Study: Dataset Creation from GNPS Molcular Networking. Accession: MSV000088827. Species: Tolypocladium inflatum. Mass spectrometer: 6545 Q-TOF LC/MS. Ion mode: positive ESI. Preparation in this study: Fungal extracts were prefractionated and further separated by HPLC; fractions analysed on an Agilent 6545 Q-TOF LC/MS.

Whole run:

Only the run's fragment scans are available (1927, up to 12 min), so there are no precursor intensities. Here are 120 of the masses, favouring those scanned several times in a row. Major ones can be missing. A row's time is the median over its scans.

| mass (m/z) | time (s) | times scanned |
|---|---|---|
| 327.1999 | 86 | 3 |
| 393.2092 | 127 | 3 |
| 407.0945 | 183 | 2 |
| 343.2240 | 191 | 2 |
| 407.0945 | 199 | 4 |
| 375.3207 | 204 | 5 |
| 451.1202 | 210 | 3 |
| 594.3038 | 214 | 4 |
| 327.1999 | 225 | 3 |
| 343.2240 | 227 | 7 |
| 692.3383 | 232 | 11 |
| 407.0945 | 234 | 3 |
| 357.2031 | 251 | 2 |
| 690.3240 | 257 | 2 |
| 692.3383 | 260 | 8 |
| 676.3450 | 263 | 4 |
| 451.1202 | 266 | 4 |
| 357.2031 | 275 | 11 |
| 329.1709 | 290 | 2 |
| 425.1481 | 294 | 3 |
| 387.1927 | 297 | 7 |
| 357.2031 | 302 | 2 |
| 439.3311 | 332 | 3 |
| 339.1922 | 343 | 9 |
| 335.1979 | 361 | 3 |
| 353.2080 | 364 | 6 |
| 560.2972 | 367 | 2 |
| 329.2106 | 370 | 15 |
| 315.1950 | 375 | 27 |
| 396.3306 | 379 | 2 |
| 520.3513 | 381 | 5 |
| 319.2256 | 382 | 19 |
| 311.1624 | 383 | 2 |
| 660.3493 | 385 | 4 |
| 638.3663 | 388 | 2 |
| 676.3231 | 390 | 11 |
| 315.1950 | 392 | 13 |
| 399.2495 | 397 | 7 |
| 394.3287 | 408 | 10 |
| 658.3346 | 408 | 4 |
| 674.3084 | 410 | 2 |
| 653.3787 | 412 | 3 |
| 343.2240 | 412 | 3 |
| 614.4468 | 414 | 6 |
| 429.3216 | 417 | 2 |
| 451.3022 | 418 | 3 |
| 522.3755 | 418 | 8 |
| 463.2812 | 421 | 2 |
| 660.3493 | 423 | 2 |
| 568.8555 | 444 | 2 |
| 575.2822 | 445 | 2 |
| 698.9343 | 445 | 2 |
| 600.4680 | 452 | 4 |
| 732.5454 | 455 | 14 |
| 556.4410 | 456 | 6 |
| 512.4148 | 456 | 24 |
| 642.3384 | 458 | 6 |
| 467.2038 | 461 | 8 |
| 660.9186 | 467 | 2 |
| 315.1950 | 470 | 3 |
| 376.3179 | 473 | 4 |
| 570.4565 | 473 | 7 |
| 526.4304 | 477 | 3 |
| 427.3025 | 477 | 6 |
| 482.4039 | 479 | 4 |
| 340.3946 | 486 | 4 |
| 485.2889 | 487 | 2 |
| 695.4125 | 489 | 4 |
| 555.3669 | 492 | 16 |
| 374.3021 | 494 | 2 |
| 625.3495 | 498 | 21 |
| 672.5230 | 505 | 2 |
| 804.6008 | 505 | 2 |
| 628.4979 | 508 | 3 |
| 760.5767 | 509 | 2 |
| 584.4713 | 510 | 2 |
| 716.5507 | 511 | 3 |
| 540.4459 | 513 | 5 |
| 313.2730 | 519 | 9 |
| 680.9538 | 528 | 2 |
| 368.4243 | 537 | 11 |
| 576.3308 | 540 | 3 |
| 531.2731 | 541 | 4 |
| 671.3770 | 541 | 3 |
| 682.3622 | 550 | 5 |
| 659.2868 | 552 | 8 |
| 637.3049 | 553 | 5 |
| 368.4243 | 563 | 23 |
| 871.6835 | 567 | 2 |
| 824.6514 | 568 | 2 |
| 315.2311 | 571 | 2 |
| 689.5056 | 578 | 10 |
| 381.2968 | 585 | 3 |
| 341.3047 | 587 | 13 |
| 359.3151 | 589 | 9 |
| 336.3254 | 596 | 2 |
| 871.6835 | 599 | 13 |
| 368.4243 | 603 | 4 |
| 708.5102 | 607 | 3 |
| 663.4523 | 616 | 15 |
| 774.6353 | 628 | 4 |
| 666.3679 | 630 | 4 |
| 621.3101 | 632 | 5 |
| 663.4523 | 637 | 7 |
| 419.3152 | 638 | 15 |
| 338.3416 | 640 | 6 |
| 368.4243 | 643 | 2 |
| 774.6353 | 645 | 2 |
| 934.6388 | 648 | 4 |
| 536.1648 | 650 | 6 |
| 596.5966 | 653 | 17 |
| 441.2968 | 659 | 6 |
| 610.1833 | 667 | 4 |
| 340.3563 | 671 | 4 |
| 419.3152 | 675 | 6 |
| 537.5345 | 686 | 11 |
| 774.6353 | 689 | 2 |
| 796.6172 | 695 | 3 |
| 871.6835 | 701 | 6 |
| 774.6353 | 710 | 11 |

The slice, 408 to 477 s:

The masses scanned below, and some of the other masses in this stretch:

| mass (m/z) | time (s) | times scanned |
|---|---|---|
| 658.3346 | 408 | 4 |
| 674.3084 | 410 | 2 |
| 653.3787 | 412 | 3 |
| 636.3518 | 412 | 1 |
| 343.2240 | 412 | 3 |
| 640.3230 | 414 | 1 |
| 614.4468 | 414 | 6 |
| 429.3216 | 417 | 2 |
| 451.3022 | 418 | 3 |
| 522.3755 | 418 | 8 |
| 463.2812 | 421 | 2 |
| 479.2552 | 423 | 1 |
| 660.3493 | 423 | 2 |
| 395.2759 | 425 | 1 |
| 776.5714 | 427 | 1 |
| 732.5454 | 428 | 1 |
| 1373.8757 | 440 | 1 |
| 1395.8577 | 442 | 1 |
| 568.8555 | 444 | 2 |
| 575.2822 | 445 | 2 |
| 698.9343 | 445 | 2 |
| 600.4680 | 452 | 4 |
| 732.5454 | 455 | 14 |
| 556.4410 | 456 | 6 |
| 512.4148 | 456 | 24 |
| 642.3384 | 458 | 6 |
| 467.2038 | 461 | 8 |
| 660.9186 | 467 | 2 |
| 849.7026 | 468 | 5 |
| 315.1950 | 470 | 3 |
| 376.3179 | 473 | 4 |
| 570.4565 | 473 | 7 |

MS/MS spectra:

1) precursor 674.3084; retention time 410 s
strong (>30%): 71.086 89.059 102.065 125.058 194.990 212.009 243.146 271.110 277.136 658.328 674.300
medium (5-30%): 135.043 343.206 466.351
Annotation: Low-mass fragments fit 89.059 C4H9O2+, 71.086 C5H11+. Formula: undetermined. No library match.

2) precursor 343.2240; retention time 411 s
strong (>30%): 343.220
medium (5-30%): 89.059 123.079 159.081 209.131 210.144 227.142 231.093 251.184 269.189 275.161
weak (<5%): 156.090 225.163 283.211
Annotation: Neutral losses: C5H8 to 275.161. Low-mass fragments fit 89.059 C4H9O2+. Formula: undetermined. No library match.

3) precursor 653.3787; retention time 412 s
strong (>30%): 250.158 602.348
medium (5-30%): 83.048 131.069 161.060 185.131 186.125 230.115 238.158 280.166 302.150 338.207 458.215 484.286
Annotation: Formula: undetermined. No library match.

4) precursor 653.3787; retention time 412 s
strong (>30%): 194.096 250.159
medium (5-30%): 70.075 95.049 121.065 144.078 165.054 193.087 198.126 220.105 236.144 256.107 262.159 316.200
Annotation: Low-mass fragments fit 95.049 C6H7O+. Formula: undetermined. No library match.

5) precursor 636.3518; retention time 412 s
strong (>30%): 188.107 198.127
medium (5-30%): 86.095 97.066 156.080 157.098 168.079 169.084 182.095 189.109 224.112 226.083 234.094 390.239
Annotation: Low-mass fragments fit 156.080 C11H10N+. Formula: undetermined. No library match.

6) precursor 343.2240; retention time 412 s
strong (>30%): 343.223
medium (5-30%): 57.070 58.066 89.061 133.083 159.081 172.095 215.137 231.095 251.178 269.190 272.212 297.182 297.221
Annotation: Neutral losses: C2H6O to 297.182. Low-mass fragments fit 58.066 C3H8N+, 57.070 C4H9+. Formula: undetermined. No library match.

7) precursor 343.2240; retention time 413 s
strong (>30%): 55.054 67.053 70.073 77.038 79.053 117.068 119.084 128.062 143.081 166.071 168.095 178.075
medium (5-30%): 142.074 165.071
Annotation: Low-mass fragments fit 143.081 C6H11N2O2+, 77.038 C6H5+, 55.054 C4H7+. Formula: undetermined. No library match.

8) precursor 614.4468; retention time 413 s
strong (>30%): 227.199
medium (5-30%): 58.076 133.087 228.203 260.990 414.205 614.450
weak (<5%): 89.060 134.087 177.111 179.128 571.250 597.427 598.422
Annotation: [M+NH4]+ of C30H60O11; a weak lead is CCCCCCCCCCCC(=O)OCCOCCOCCOCCOCCOCCOCCOCCOCCO or something close to it.
Annotated peaks: 89.060 C4H9O2+ | 133.087 C6H13O3+ | 227.199 C14H27O2+ | 614.450 precursor

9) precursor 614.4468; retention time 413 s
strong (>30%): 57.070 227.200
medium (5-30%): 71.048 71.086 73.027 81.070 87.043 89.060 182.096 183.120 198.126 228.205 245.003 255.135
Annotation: [M+NH4]+ of C30H60O11; a weak lead is CCCCCCCCCCCC(=O)OCCOCCOCCOCCOCCOCCOCCOCCOCCO or something close to it.
Annotated peaks: 57.070 C4H9+ | 71.086 C5H11+ | 81.070 C6H9+ | 87.043 C4H7O2+ | 89.060 C4H9O2+ | 182.096 C13H12N+ | 227.200 C14H27O2+

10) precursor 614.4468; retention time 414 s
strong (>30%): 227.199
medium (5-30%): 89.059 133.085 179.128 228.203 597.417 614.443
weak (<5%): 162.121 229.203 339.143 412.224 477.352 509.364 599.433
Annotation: [M+NH4]+ of C30H60O11; a weak lead is CCCCCCCCCCCC(=O)OCCOCCOCCOCCOCCOCCOCCOCCOCCO or something close to it.
Annotated peaks: 89.059 C4H9O2+ | 133.085 C6H13O3+ | 179.128 C8H19O4+ | 227.199 C14H27O2+ | 597.417 C30H61O11+ | 614.443 precursor

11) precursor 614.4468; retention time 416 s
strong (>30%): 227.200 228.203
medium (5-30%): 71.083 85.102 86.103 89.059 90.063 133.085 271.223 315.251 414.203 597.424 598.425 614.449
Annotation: [M+NH4]+ of C30H60O11; a weak lead is CCCCCCCCCCCC(=O)OCCOCCOCCOCCOCCOCCOCCOCCOCCO or something close to it. Likely class: Fatty Acyls.
Annotated peaks: 89.059 C4H9O2+ | 133.085 C6H13O3+ | 227.200 C14H27O2+ | 315.251 C18H35O4+ | 597.424 C30H61O11+ | 614.449 precursor

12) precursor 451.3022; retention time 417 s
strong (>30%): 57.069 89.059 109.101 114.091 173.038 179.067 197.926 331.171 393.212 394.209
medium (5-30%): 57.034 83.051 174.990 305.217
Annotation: Tentative composition C24H44NaO6+. Another ion of the same compound would help confirm this. Some main peaks are unassigned, so the spectrum may be mixed.

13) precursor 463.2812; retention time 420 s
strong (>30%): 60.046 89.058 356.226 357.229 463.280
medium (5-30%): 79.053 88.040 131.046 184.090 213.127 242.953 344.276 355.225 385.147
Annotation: Tentative composition C28H40NaO4+. A better scan would help confirm this.

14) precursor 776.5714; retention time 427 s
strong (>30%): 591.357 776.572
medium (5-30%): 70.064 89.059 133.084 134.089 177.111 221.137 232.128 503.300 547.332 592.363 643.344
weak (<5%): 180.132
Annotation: Tentative composition C38H82NO14+.
Annotated peaks: 89.059 C4H9O2+ | 177.111 C8H17O4+ | 221.137 C10H21O5+ | 547.332 C24H51O13+ | 591.357 C26H55O14+ | 776.572 precursor
Ranked candidates for C38H78O14 [M+NH4]+: CCCCCCCCCCCCOCCOCCOCCOCCOCCOCCOCCOCCOCCOCCOCCOCCOCCO, p=0.18 | other, p=0.82

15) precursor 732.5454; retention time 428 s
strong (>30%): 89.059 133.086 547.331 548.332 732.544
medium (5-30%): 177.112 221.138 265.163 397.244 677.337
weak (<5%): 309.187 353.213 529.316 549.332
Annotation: Likely formula C36H74O13 ([M+NH4]+, ion C36H78NO13+).
Annotated peaks: 89.059 C4H9O2+ | 133.086 C6H13O3+ | 177.112 C8H17O4+ | 221.138 C10H21O5+ | 265.163 C12H25O6+ | 397.244 C18H37O9+ | 547.331 C24H51O13+ | 732.544 precursor
Ranked candidates for C36H74O13 [M+NH4]+: CCCCCCCCCCCCOCCOCCOCCOCCOCCOCCOCCOCCOCCOCCOCCOCCO, p=0.24 | CCCCCCCCCCC(C)OCCOCCOCCOCCOCCOCCOCCOCCOCCOCCOCCOCCO (in silico), p=0.04 | other, p=0.72

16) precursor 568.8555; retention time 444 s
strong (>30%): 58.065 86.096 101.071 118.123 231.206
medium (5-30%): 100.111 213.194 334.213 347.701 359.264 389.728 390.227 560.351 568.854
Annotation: Low-mass fragments fit 118.123 C6H16NO+, 101.071 C4H9N2O+, 86.096 C5H12N+, 58.065 C3H8N+. Formula: undetermined. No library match.

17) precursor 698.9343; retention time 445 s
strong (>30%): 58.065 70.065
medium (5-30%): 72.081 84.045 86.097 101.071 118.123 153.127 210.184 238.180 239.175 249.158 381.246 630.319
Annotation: Low-mass fragments fit 118.123 C6H16NO+, 101.071 C4H9N2O+, 86.097 C5H12N+, 84.045 C4H6NO+, 72.081 C4H10N+, 70.065 C4H8N+, 58.065 C3H8N+. Formula: undetermined. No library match.

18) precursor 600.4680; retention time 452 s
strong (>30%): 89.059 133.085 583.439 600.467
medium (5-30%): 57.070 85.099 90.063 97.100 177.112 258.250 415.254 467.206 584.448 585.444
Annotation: Likely Polidocanol, CCCCCCCCCCCCOCCOCCOCCOCCOCCOCCOCCOCCOCCO or a close isomer (C30H62O10, [M+NH4]+). A better scan would help confirm this.
Annotated peaks: 57.070 C4H9+ | 89.059 C4H9O2+ | 177.112 C8H17O4+ | 415.254 C18H39O10+ | 583.439 C30H63O10+ | 600.467 precursor

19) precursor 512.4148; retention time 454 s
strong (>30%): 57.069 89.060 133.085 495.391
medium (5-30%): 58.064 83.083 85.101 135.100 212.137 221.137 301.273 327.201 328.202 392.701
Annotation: [M+NH4]+ of C26H54O8; a weak lead is Dodecylheptaglycol, CCCCCCCCCCCCOCCOCCOCCOCCOCCOCCOCCO or something close to it.
Annotated peaks: 57.069 C4H9+ | 85.101 C6H13+ | 89.060 C4H9O2+ | 133.085 C6H13O3+ | 221.137 C10H21O5+ | 327.201 C14H31O8+ | 495.391 C26H55O8+

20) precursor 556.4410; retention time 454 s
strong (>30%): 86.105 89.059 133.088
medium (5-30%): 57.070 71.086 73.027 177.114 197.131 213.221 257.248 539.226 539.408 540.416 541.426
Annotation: Ion formula C28H62NO9+; adduct and structure open. Likely class: Organooxygen compounds.
Annotated peaks: 57.070 C4H9+ | 71.086 C5H11+ | 89.059 C4H9O2+ | 177.114 C11H15NO+• | 213.221 C14H29O+ | 257.248 C16H33O2+

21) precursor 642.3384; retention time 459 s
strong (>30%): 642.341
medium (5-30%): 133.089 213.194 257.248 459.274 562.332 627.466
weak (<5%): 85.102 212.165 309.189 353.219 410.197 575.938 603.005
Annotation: Formula: undetermined. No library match.

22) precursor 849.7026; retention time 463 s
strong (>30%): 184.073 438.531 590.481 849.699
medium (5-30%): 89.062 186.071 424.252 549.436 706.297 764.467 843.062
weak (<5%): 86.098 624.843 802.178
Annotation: Likely formula C47H94NO8P ([M+NH4]+, ion C47H98N2O8P+).
Annotated peaks: 184.073 C5H15NO4P+ | 849.699 precursor

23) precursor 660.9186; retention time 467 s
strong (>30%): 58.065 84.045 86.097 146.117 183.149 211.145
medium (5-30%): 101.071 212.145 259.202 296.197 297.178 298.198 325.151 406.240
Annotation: Low-mass fragments fit 101.071 C4H9N2O+, 84.045 C4H6NO+, 58.065 C3H8N+. Formula: undetermined. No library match.

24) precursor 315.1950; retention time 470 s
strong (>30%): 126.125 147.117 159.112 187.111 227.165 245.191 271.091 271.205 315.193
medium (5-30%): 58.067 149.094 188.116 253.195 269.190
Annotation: Ion formula C20H27O3+; adduct and structure open.
Annotated peaks: 147.117 C11H15+ | 187.111 C13H15O+ | 227.165 C13H23O3+ | 245.191 C17H25O+ | 253.195 C19H25+ | 269.190 C19H25O+ | 271.205 C19H27O+ | 315.193 precursor
Ranked candidates: CC(C)c1ccc2c(c1)C(=O)CC1C(C)(C(=O)O)CCCC21C as [M+H]+, p=0.11 | Potamogetonin, C=C1CCC2C3(C)CCCC2(C(=O)OC3)C1CCc1ccoc1 as [M+H]+, p=0.04 | xeniolide-H, C=C1CCC2OC2(C)CCC2C1C(=O)OC2(C=CC=C(C)C)CO as [M+H-H2O]+, p=0.04 | other, p=0.81

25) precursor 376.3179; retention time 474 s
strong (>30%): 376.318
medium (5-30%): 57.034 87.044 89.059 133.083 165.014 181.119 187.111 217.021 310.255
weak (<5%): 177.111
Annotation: Low-mass fragments fit 89.059 C4H9O2+, 87.044 C4H7O2+, 57.034 C3H5O+. Formula: undetermined. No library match.

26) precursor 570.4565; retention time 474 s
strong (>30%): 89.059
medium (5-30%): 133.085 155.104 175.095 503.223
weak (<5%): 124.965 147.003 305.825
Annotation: Likely formula C29H60O9 ([M+NH4]+, ion C29H64NO9+). A better scan would help confirm this.
Annotated peaks: 89.059 C4H9O2+ | 133.085 C6H13O3+ | 175.095 C8H15O4+
Ranked candidates for C29H60O9 [M+NH4]+: CCCCCCCCCCCC(C)OCCOCCOCCOCCOCCOCCOCCOCCO, p=0.23 | CCCCCCCCCCCCCOCCOCCOCCOCCOCCOCCOCCOCCO, p=0.13 | CCCCCCCCCCC(CC)OCCOCCOCCOCCOCCOCCOCCOCCO (in silico), p=0.03 | CCCCCCC(CCCCCC)OCCOCCOCCOCCOCCOCCOCCOCCO (in silico), p=0.03 | other, p=0.58

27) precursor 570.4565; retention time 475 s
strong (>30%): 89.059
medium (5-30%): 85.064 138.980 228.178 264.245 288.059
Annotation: Ion formula C29H64NO9+; adduct and structure open. A better scan would help confirm this.

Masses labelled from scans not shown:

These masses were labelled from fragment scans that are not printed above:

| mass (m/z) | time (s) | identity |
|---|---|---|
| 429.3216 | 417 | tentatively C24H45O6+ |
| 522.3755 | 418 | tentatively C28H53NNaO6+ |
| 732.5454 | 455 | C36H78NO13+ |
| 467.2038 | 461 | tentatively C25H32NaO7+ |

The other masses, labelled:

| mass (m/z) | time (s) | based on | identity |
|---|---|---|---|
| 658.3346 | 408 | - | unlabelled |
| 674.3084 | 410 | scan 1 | unlabelled |
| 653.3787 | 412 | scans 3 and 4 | unlabelled |
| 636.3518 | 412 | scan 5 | unlabelled |
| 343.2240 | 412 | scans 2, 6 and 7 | unlabelled |
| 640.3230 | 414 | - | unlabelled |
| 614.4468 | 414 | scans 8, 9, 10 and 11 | tentatively CCCCCCCCCCCC(=O)OCCOCCOCCOCCOCCOCCOCCOCCOCCO or an isomer, C30H60O11 [M+NH4]+, usually a lab contaminant |
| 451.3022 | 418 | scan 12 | tentatively C24H44NaO6+ (the spectrum may be mixed) |
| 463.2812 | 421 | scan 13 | tentatively C28H40NaO4+ |
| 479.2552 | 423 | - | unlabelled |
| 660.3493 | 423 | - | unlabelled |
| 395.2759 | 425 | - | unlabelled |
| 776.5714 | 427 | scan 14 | tentatively C38H82NO14+ |
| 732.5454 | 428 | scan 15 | probably C36H74O13 [M+NH4]+ |
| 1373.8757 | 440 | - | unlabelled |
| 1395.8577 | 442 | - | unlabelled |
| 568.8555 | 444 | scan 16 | unlabelled |
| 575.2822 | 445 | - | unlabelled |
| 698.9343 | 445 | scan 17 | unlabelled |
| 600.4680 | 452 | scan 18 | likely Polidocanol or an isomer, C30H62O10 [M+NH4]+, usually a lab contaminant |
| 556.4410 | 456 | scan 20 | C28H62NO9+ |
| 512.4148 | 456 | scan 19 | tentatively Dodecylheptaglycol or an isomer, C26H54O8 [M+NH4]+, usually a lab contaminant |
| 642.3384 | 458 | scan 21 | unlabelled |
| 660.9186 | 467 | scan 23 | unlabelled |
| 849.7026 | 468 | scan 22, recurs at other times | probably C47H94NO8P [M+NH4]+ (perhaps background, or a peak's tail) |
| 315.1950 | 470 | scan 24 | C20H27O3+ |
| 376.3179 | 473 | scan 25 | unlabelled |
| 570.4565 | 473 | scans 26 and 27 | probably C29H60O9 [M+NH4]+ |